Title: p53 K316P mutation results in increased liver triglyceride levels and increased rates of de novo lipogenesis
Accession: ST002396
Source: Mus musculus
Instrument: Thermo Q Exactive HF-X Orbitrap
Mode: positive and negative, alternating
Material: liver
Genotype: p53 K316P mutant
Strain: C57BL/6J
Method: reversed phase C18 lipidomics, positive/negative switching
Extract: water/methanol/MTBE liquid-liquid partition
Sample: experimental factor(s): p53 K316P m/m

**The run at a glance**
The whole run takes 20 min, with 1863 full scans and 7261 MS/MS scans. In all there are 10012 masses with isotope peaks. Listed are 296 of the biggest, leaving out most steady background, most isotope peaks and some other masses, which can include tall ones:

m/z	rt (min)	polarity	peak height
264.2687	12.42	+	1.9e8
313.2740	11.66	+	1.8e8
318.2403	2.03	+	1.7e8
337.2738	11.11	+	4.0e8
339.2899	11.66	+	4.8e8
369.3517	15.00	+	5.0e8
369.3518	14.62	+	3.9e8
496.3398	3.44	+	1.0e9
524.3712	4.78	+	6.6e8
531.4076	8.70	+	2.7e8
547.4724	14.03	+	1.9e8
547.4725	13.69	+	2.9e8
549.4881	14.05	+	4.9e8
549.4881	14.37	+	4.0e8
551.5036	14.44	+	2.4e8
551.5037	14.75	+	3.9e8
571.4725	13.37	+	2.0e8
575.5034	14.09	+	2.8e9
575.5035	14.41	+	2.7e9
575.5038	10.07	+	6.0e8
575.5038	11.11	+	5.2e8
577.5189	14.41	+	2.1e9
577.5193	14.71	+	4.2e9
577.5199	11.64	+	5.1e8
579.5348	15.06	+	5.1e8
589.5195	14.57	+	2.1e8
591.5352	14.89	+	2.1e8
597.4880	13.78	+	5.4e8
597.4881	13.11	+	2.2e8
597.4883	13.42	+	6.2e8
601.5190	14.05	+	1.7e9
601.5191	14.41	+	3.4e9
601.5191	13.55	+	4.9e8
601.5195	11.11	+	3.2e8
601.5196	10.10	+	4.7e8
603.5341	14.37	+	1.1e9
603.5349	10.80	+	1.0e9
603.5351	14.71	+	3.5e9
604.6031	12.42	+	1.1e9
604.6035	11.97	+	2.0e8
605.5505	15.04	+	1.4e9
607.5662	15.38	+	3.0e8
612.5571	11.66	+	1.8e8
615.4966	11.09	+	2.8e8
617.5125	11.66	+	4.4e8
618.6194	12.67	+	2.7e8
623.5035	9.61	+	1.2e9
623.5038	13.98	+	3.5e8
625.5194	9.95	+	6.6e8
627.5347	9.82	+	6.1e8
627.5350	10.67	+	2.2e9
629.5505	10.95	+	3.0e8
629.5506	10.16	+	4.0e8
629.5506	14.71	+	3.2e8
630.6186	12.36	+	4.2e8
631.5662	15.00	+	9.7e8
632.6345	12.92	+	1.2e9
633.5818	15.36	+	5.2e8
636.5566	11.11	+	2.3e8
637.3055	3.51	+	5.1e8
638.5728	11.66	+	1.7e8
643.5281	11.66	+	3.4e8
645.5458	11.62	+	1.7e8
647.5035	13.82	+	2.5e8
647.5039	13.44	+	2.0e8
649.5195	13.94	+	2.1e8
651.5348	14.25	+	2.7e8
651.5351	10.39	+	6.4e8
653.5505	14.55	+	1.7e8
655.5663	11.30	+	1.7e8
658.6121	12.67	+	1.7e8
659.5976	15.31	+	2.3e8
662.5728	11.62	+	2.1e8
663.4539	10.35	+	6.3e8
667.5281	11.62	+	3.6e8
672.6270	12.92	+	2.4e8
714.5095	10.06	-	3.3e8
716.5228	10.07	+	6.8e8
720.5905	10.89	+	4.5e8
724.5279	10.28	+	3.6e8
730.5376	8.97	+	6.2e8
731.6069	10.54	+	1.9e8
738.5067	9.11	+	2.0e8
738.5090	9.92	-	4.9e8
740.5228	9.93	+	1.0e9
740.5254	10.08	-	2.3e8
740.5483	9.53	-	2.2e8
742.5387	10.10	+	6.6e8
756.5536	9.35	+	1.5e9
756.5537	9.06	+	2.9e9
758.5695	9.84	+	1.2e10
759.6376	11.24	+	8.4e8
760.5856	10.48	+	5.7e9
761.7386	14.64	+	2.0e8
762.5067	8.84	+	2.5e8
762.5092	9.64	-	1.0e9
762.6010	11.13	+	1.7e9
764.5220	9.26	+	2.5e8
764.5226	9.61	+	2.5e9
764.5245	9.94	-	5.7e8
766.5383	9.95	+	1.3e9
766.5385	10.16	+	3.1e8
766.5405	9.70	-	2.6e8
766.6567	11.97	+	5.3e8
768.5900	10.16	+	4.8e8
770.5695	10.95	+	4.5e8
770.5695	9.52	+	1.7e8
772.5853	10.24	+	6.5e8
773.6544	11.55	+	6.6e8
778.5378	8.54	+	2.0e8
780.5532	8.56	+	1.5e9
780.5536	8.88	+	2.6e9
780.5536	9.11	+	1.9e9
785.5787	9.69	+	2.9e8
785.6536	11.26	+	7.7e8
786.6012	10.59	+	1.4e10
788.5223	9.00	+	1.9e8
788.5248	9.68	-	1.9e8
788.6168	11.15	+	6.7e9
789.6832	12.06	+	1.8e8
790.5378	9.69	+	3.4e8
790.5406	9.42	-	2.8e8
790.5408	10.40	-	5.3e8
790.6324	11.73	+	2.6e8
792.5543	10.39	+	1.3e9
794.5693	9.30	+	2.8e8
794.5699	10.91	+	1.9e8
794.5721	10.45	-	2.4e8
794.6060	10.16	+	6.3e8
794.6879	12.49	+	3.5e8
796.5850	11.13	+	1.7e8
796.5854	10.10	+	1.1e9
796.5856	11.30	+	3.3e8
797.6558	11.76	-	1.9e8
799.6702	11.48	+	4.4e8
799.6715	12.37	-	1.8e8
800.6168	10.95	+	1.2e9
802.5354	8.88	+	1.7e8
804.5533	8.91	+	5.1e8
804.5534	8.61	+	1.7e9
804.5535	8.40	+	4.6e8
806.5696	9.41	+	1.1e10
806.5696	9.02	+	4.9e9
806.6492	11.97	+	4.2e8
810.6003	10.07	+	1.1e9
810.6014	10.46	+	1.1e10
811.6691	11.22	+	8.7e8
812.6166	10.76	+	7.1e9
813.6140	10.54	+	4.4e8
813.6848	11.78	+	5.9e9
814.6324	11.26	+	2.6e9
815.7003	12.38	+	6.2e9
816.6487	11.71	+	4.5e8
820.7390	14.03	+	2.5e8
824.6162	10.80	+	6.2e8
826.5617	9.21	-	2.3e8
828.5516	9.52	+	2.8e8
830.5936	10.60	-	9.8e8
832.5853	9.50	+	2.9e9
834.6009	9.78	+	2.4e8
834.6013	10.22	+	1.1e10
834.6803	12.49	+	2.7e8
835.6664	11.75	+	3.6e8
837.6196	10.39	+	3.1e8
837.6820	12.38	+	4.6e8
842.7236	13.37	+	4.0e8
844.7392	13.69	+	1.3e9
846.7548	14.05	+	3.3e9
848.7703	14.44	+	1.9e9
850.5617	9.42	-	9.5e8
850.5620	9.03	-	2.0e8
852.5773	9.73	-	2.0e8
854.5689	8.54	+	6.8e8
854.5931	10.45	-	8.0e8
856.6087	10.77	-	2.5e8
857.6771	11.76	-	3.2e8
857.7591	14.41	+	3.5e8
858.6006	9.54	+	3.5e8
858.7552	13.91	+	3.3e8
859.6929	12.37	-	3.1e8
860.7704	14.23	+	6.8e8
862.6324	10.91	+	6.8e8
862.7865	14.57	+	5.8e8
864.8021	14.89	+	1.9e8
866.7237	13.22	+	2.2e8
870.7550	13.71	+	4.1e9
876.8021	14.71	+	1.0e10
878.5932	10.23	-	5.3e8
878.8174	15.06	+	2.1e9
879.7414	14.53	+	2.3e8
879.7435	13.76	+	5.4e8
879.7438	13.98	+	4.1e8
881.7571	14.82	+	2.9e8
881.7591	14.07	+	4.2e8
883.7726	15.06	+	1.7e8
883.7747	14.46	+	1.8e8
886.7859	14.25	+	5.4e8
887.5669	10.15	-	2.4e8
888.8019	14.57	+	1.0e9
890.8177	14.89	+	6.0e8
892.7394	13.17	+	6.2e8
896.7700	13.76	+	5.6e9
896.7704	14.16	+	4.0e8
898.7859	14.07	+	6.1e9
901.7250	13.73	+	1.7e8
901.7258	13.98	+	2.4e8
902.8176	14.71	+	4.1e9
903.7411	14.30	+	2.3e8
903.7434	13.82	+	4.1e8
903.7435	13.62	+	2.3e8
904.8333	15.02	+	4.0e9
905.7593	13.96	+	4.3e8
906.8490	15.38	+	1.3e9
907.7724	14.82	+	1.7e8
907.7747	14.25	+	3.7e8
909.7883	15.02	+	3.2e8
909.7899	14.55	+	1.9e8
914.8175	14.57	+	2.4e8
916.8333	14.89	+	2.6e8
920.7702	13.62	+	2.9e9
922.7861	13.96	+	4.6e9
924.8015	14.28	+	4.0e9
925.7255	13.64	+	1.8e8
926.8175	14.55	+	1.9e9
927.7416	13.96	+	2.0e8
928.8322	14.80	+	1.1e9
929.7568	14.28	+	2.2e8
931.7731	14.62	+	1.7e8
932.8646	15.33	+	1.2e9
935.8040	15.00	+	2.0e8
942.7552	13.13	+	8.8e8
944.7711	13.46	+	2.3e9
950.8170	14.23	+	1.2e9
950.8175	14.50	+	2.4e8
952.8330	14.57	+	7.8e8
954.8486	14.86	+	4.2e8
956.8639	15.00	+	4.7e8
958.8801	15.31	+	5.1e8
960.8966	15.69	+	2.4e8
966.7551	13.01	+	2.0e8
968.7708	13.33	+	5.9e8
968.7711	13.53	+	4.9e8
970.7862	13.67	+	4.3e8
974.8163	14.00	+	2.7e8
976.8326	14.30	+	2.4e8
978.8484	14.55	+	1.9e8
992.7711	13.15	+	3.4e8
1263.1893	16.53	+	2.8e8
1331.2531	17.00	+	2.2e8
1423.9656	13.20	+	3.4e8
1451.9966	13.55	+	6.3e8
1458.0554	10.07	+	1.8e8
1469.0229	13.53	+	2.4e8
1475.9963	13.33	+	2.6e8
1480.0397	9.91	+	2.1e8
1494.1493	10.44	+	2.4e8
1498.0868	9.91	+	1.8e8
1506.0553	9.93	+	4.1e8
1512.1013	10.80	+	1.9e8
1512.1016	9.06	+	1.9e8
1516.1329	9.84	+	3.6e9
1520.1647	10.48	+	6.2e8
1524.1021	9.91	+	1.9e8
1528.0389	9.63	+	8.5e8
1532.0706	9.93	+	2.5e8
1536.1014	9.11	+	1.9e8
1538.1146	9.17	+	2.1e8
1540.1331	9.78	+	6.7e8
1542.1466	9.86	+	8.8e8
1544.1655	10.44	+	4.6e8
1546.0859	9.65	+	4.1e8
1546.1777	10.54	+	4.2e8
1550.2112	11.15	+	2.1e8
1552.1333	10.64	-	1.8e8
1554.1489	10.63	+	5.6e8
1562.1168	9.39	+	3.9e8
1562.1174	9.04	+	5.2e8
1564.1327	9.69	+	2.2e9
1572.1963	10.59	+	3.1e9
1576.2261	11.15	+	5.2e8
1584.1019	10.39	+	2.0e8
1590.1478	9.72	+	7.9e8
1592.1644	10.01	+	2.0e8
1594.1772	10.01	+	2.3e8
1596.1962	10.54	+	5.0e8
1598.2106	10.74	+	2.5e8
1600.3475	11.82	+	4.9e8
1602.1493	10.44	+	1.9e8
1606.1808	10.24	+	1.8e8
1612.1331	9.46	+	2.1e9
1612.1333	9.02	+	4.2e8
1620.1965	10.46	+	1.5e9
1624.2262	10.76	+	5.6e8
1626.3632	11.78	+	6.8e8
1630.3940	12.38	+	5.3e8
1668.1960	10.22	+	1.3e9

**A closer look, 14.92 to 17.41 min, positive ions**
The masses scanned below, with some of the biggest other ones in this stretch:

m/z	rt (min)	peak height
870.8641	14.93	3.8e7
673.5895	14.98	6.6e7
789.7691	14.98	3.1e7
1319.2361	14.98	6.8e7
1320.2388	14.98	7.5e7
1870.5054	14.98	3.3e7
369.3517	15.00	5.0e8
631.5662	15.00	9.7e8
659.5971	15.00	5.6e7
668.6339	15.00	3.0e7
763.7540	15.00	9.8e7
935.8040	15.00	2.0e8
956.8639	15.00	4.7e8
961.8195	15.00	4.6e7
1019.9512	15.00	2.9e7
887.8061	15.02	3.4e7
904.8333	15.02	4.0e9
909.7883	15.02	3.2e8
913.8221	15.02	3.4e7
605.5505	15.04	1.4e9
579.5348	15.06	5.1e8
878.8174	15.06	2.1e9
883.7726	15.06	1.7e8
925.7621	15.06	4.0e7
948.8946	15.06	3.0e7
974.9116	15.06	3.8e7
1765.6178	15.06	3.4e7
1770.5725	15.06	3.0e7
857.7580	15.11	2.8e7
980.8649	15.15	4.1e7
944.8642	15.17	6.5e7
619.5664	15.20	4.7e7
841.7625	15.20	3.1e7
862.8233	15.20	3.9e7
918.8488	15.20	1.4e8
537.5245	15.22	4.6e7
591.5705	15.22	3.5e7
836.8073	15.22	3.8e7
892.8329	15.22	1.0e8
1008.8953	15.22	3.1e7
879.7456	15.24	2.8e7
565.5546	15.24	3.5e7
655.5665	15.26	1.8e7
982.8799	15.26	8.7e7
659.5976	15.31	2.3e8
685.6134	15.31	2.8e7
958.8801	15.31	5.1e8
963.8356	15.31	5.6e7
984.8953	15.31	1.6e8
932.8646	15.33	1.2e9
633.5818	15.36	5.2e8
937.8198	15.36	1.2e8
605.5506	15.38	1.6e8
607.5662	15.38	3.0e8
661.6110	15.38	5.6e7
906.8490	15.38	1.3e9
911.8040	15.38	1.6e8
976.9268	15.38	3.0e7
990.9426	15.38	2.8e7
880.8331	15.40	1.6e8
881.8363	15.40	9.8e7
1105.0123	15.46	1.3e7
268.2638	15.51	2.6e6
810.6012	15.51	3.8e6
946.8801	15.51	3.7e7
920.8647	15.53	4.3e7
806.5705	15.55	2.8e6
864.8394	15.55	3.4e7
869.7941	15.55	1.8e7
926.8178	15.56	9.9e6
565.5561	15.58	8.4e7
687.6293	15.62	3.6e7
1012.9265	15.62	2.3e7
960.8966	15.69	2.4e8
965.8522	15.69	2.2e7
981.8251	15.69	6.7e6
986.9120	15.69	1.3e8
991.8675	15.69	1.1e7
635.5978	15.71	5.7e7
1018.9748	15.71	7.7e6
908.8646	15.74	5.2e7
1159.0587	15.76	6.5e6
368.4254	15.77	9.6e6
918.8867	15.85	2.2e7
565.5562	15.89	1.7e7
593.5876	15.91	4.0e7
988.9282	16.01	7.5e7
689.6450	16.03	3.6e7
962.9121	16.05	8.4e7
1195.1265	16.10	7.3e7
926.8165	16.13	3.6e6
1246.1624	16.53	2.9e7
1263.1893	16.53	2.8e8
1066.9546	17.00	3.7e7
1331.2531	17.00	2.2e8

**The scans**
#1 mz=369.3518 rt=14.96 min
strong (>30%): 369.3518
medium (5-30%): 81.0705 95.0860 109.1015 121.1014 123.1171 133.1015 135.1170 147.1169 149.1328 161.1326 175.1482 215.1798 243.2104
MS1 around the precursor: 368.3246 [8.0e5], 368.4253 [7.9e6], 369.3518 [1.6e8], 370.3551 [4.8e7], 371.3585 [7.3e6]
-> Composition C27H45+; not identified further. Confidence 1.00. Likely class: Steroids and steroid derivatives. Possibly formed in the source.

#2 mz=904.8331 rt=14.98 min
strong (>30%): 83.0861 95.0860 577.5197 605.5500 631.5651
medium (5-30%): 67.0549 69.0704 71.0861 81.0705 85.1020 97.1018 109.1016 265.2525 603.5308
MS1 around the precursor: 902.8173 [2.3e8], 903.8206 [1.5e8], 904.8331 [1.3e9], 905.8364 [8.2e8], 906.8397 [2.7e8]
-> triacylglycerol; TG 54:2; C57H106O6; [M+NH4]+.

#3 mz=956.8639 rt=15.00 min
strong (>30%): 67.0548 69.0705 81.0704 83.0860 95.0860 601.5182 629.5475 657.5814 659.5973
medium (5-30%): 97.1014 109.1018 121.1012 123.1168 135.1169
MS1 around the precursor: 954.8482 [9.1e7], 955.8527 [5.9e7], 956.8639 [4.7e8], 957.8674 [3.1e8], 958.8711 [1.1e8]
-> Level 3: TG 58:4 | C61H110O6 | [M+NH4]+.

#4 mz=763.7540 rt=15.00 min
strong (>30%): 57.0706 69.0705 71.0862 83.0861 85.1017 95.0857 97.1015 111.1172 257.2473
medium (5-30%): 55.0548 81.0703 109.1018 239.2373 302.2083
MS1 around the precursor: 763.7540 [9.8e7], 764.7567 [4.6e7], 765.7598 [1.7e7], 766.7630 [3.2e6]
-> Small ions: 97.1015 C7H13+, 95.0857 C7H11+, 83.0861 C6H11+, 71.0862 C5H11+, 57.0706 C4H9+.

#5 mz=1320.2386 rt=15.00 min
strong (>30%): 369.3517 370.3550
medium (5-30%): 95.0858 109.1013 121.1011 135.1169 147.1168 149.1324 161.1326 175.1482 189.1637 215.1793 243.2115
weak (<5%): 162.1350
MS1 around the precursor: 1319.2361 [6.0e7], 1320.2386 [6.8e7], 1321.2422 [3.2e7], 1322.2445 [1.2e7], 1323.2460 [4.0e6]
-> Small ions: 161.1326 C12H17+, 147.1168 C11H15+, 135.1169 C10H15+, 109.1013 C8H13+, 95.0858 C7H11+.

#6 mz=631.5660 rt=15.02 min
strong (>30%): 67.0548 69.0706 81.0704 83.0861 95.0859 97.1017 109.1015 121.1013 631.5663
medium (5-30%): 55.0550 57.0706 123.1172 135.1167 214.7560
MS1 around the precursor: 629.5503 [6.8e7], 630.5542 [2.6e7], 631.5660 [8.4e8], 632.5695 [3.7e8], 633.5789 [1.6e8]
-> Composition C41H75O4+; not identified further. Confidence 0.97.

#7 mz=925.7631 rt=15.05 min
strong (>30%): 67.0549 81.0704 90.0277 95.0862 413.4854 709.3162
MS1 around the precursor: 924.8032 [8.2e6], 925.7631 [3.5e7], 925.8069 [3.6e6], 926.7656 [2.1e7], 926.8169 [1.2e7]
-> Tentative composition C57H106KO6+.

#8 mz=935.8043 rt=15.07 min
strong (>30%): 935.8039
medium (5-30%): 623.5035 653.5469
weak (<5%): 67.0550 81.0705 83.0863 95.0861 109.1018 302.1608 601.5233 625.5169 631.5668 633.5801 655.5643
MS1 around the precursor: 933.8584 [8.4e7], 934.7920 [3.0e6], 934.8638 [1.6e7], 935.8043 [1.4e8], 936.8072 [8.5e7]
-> Composition C59H108NaO6+; not identified further. Confidence 0.95. Likely class: Glycerolipids.

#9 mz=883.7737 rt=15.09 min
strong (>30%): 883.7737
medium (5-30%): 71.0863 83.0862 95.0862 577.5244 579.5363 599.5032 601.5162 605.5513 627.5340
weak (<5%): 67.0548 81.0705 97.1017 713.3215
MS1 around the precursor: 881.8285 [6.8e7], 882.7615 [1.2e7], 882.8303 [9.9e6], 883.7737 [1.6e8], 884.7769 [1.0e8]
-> Ion C55H104NaO6+, likely [M+Na]+ of C55H104O6; structure open. Confidence 0.96.

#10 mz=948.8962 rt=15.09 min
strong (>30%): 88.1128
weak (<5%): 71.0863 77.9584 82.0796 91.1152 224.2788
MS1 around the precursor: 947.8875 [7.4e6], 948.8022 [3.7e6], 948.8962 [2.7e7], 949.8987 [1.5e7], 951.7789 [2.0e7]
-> Tentative composition C60H118NO6+. Confidence 0.85.

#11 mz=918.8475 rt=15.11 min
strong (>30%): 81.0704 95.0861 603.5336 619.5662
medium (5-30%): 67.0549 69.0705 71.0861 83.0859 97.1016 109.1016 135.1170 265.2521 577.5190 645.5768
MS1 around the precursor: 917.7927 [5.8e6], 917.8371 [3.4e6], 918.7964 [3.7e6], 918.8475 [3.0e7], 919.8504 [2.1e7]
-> triacylglycerol; TG 55:2; C58H108O6; [M+NH4]+. Only the total of carbons and double bonds is known.

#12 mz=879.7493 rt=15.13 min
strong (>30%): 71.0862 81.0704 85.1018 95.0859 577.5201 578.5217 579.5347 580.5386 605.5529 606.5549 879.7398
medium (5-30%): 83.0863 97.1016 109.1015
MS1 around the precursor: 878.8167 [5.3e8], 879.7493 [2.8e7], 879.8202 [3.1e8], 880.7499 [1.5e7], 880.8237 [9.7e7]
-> Small ions: 95.0859 C7H11+, 85.1018 C6H13+, 83.0863 C6H11+, 81.0704 C6H9+, 71.0862 C5H11+. The spectrum may be mixed.

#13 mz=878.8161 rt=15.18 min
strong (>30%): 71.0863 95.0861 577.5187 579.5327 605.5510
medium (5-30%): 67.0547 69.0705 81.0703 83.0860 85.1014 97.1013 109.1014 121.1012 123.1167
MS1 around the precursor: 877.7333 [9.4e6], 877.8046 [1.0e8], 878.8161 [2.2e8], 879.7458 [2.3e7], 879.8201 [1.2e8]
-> Appears at about the same time as scan 9, and together they fit one molecule, C55H104O6, as [M+Na]+ there and [M+NH4]+ here. [M+NH4]+ of TG 52:1, C55H104O6 (rule-based lipid annotation). Only the total of carbons and double bonds is known.

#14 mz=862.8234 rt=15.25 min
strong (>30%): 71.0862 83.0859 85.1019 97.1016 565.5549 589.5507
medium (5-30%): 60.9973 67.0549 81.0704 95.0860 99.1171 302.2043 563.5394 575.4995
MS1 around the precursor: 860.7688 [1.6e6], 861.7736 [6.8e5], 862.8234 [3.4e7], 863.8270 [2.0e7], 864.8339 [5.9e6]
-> Tentative composition C55H108NO5+.

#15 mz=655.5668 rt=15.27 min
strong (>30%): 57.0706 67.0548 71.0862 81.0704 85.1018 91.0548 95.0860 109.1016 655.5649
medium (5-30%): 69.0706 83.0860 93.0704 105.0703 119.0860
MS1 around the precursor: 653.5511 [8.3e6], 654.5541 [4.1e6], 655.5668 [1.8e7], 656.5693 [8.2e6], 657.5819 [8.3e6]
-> Tentative composition C43H75O4+.

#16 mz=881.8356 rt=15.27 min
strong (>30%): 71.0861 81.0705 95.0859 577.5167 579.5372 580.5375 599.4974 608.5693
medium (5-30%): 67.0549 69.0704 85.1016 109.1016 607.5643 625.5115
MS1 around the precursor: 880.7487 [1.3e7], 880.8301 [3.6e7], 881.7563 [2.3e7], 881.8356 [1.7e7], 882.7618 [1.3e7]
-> Composition C55H110NO6+; not identified further. Confidence 0.98. Likely class: Glycerolipids. The selected precursor is its M+1 isotope peak. The spectrum may be mixed.

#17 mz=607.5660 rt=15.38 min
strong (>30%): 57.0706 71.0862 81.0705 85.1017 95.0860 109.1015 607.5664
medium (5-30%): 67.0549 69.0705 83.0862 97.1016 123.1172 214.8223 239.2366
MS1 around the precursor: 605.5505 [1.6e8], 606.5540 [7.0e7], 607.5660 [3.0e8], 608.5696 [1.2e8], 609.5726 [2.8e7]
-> Ion C39H75O4+, likely [M+H-H2O]+ of C39H76O5; structure open. Confidence 0.88.

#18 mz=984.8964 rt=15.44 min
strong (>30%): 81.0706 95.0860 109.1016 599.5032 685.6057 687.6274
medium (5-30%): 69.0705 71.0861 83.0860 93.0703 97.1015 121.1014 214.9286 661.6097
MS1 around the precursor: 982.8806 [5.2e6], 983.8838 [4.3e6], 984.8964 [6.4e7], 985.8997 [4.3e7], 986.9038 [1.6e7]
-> Composition C63H118NO6+; not identified further. Confidence 1.00.

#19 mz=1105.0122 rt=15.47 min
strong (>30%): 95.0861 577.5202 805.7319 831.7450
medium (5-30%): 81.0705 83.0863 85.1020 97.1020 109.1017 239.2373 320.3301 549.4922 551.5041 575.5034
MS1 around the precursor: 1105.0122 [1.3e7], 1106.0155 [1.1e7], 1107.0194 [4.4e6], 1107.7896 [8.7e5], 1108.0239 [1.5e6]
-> Composition C69H134NO8+; not identified further. Confidence 0.91.

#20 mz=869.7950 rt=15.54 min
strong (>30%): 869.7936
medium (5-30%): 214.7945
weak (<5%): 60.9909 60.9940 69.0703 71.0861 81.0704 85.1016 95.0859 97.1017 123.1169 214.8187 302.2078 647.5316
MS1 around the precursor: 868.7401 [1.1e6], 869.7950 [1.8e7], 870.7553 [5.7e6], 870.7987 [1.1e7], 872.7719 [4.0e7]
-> Tentative composition C55H106NaO5+. Another ion of the same compound would help confirm this.

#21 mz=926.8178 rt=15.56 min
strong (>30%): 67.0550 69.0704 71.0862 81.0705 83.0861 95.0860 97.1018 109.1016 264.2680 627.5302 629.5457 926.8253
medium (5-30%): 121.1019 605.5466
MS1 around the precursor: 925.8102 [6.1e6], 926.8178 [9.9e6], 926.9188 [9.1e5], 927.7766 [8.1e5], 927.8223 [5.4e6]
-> Composition C59H108NO6+; not identified further. Confidence 1.00. Likely class: Glycerolipids.

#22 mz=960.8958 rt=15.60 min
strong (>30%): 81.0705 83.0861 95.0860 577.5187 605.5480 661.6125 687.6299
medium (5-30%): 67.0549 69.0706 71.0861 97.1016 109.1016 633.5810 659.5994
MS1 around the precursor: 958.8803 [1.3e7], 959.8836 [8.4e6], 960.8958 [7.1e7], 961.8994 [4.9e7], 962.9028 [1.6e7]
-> [M+NH4]+ of TG 58:2, C61H114O6 (rule-based lipid annotation).

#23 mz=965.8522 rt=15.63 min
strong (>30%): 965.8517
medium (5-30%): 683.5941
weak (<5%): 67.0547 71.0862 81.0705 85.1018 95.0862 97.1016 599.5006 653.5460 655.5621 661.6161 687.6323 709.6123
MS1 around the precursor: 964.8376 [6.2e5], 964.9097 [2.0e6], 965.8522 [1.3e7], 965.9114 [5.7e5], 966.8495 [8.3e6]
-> Elutes with scan 22, and the two masses fit one molecule, C61H114O6, as [M+NH4]+ there and [M+Na]+ here. That would make the ion C61H114NaO6+.

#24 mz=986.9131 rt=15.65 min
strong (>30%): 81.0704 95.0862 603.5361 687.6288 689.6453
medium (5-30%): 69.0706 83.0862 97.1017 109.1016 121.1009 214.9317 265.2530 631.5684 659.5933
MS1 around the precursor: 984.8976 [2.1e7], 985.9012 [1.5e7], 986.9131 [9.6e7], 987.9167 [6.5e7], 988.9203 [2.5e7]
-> Level 3: TG 60:3 | C63H116O6 | [M+NH4]+.

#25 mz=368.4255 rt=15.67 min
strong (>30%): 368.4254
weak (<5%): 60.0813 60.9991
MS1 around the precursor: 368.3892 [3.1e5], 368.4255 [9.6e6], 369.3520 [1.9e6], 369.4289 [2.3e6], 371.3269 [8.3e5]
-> Tentative composition C25H54N+. Confidence 0.74.

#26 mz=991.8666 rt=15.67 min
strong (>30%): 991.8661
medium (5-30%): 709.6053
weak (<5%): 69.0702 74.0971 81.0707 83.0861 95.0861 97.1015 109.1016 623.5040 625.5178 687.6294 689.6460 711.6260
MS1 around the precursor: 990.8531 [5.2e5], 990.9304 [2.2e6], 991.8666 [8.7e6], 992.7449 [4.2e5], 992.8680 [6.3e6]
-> Elutes with scan 24, and the two masses fit one molecule, C63H116O6, as [M+NH4]+ there and [M+Na]+ here. The ion is then C63H116NaO6+.

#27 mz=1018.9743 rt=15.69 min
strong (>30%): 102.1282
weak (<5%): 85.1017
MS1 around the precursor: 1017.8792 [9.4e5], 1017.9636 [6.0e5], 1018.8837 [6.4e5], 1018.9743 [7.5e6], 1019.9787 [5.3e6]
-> Tentative composition C65H128NO6+. Confidence 0.88.

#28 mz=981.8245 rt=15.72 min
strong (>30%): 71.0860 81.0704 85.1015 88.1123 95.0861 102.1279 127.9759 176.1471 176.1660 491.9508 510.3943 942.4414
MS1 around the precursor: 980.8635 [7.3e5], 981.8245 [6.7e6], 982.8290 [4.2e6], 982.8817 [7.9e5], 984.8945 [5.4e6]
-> Appears at about the same time as scan 22, and the two masses fit one molecule, C61H114O6, as [M+NH4]+ there and [M+K]+ here. The ion is then C61H114KO6+.

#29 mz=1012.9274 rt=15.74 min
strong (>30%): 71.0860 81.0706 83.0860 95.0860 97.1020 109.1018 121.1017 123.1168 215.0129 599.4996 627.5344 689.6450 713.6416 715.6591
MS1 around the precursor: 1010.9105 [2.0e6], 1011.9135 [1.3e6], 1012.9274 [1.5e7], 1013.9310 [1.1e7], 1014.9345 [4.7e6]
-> Composition C65H122NO6+; not identified further. Confidence 0.99.

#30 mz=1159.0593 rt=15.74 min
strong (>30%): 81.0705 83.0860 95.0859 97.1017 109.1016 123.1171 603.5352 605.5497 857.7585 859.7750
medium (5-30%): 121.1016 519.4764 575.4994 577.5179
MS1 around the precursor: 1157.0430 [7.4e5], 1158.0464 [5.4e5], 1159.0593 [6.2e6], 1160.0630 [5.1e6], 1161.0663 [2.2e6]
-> Composition C73H140NO8+; not identified further. Confidence 0.92. Likely class: Glycerolipids.

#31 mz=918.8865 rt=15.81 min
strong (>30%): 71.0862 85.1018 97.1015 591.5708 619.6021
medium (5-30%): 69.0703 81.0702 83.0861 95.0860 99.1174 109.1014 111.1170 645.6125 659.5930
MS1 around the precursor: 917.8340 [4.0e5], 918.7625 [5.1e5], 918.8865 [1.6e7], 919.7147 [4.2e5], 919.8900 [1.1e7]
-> Ion C59H116NO5+, likely [M+NH4]+ of C59H112O5; structure open. Confidence 0.72.

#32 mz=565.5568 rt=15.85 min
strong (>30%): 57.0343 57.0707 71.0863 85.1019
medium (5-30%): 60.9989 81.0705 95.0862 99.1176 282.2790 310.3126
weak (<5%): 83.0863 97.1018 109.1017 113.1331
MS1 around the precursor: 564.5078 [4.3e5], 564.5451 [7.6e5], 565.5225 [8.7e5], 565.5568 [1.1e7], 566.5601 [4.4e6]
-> Small ions: 99.1176 C7H15+, 85.1019 C6H13+, 71.0863 C5H11+, 57.0707 C4H9+, 57.0343 C3H5O+. Candidate ion formulas, none certain: C37H73O3+ 0.89. The first would be C37H72O3 as [M+H]+.

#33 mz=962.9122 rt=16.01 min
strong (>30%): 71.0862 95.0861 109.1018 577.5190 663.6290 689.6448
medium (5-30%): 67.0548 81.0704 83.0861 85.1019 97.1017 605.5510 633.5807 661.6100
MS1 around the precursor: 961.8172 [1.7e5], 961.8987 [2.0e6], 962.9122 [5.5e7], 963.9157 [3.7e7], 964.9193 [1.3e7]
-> triacylglycerol; TG 58:1; C61H116O6; [M+NH4]+. Only the total of carbons and double bonds is known.

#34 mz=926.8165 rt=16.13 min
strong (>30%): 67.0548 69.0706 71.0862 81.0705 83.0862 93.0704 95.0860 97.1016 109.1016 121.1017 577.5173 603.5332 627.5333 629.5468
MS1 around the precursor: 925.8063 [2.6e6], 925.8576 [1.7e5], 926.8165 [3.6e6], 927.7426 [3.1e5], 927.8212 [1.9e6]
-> Level 3: TG 56:5 | C59H104O6 | [M+NH4]+.

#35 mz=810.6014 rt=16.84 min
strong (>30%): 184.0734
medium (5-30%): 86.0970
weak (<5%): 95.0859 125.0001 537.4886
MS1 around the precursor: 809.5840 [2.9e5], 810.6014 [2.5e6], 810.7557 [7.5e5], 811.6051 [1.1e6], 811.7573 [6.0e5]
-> Lipid: PC 38:4 (C46H84NO8P, [M+H]+). Sum composition; the individual chains are not resolved.

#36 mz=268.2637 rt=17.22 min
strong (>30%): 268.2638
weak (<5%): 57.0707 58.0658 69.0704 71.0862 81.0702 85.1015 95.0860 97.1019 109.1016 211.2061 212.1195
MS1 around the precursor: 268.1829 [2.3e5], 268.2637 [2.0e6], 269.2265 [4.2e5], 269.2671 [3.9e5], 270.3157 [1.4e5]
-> Composition C17H34NO+; not identified further. Confidence 1.00.

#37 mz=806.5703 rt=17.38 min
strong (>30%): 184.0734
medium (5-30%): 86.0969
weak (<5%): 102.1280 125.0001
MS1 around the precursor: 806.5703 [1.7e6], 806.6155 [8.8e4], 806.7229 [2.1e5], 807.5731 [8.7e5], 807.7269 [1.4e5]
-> PC 38:6, C46H80NO8P, [M+H]+; phosphatidylcholine by its class-specific fragments.

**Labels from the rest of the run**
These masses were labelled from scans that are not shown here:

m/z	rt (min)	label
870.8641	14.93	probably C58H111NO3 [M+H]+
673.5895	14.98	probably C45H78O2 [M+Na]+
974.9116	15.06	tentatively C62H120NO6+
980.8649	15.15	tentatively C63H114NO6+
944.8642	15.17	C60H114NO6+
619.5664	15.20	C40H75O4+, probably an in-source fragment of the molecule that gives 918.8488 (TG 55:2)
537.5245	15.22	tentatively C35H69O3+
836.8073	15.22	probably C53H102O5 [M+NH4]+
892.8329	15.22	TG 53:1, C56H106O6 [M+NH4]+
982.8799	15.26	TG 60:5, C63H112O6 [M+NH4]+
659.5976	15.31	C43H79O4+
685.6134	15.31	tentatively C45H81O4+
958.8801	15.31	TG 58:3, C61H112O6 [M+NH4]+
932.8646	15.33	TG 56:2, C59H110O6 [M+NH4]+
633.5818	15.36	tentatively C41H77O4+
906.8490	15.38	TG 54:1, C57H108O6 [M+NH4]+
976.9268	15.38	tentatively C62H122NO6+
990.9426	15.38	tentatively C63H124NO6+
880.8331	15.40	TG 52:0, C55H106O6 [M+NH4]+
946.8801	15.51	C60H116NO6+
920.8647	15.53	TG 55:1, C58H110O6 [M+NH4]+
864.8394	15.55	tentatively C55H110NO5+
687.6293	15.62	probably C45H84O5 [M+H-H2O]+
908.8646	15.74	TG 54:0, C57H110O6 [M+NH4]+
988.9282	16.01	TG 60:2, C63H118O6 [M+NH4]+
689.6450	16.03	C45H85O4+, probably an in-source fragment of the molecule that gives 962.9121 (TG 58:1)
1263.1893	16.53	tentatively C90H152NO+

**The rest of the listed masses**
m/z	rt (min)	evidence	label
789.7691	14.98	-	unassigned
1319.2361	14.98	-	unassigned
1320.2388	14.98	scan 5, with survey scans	probably an isotope peak of 1319.2361
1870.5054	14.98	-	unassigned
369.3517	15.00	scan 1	C27H45+
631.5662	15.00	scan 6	C41H75O4+
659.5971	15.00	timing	probably an in-source fragment of the molecule that gives 956.8639 (TG 58:4)
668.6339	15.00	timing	probably [M+NH4]+ of the molecule that gives 673.5895 (C45H78O2)
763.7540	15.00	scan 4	unassigned
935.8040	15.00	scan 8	C59H108NaO6+
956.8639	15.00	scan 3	TG 58:4, C61H110O6 [M+NH4]+
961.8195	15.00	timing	probably [M+Na]+ of the molecule that gives 956.8639 (TG 58:4)
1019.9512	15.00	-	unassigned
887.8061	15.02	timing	probably [M+H]+ of the molecule that gives 904.8333 (TG 54:2)
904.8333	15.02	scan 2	TG 54:2, C57H106O6 [M+NH4]+
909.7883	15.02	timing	probably [M+Na]+ of the molecule that gives 904.8333 (TG 54:2)
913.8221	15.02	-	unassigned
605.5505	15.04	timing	probably an in-source fragment of the molecule that gives 904.8333 (TG 54:2)
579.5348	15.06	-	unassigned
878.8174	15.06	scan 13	TG 52:1, C55H104O6 [M+NH4]+
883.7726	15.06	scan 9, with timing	probably [M+Na]+ of the molecule that gives 878.8174 (TG 52:1)
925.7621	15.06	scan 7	tentatively C57H106KO6+
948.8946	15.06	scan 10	tentatively C60H118NO6+
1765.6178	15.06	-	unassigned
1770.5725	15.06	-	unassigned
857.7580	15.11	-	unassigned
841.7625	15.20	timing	probably [M+Na]+ of the molecule that gives 836.8073 (C53H102O5)
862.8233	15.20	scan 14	tentatively C55H108NO5+
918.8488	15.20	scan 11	TG 55:2, C58H108O6 [M+NH4]+
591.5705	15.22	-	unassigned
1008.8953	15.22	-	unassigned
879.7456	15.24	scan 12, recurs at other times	unassigned (perhaps background, or a peak's tail)
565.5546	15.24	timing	probably an in-source fragment of the molecule that gives 862.8233 (tentatively C55H108NO5+)
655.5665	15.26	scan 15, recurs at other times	tentatively C43H75O4+ (perhaps background, or a peak's tail)
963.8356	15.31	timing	probably [M+Na]+ of the molecule that gives 958.8801 (TG 58:3)
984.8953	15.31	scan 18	C63H118NO6+
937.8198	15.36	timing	probably [M+Na]+ of the molecule that gives 932.8646 (TG 56:2)
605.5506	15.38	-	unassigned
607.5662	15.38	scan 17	probably C39H76O5 [M+H-H2O]+
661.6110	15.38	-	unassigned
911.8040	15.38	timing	probably [M+Na]+ of the molecule that gives 906.8490 (TG 54:1)
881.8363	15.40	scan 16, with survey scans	probably an isotope peak of 880.8331
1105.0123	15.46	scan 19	C69H134NO8+
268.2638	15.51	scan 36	C17H34NO+
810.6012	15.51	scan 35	PC 38:4, C46H84NO8P [M+H]+
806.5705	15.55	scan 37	PC 38:6, C46H80NO8P [M+H]+
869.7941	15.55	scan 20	tentatively C55H106NaO5+
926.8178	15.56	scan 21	C59H108NO6+
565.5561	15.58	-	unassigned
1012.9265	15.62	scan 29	C65H122NO6+
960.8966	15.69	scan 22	TG 58:2, C61H114O6 [M+NH4]+
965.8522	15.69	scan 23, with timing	probably [M+Na]+ of the molecule that gives 960.8966 (TG 58:2)
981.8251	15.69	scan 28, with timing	probably [M+K]+ of the molecule that gives 960.8966 (TG 58:2)
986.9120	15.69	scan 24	TG 60:3, C63H116O6 [M+NH4]+
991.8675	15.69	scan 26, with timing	probably [M+Na]+ of the molecule that gives 986.9120 (TG 60:3)
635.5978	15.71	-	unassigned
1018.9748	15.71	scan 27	tentatively C65H128NO6+
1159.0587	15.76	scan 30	C73H140NO8+
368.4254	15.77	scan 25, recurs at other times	tentatively C25H54N+ (perhaps background, or a peak's tail)
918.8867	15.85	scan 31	probably C59H112O5 [M+NH4]+
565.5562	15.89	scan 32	unassigned
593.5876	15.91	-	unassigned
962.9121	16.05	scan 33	TG 58:1, C61H116O6 [M+NH4]+
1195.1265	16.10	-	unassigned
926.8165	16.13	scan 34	TG 56:5, C59H104O6 [M+NH4]+
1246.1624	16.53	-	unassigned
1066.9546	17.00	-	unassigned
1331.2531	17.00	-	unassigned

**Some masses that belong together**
- At 14.98 min, 2 masses probably come from one molecule, C45H78O2: 673.5895 [M+Na]+ and 668.6339 [M+NH4]+.
- At 15.00 min, 3 masses probably come from one molecule, TG 58:4 (C61H110O6): 956.8639 [M+NH4]+, 961.8195 [M+Na]+ and 659.5971 fragment.
- At 15.02 min, 4 masses probably come from one molecule, TG 54:2 (C57H106O6): 904.8333 [M+NH4]+, 887.8061 [M+H]+, 909.7883 [M+Na]+ and 605.5505 fragment.
- At 15.06 min, 2 masses probably come from one molecule, TG 52:1 (C55H104O6): 878.8174 [M+NH4]+ and 883.7726 [M+Na]+.
- At 15.20 min, 2 masses probably come from one molecule, TG 55:2 (C58H108O6): 918.8488 [M+NH4]+ and 619.5664 fragment.
- At 15.22 min, 2 masses probably come from one molecule, C53H102O5: 836.8073 [M+NH4]+ and 841.7625 [M+Na]+.
- At 15.31 min, 2 masses probably come from one molecule, TG 58:3 (C61H112O6): 958.8801 [M+NH4]+ and 963.8356 [M+Na]+.
- At 15.33 min, 2 masses probably come from one molecule, TG 56:2 (C59H110O6): 932.8646 [M+NH4]+ and 937.8198 [M+Na]+.
- At 15.38 min, 2 masses probably come from one molecule, TG 54:1 (C57H108O6): 906.8490 [M+NH4]+ and 911.8040 [M+Na]+.
- At 15.69 min, 3 masses probably come from one molecule, TG 58:2 (C61H114O6): 960.8966 [M+NH4]+, 965.8522 [M+Na]+ and 981.8251 [M+K]+.
- At 15.69 min, 2 masses probably come from one molecule, TG 60:3 (C63H116O6): 986.9120 [M+NH4]+ and 991.8675 [M+Na]+.
- At 16.05 min, 2 masses probably come from one molecule, TG 58:1 (C61H116O6): 962.9121 [M+NH4]+ and 689.6450 fragment.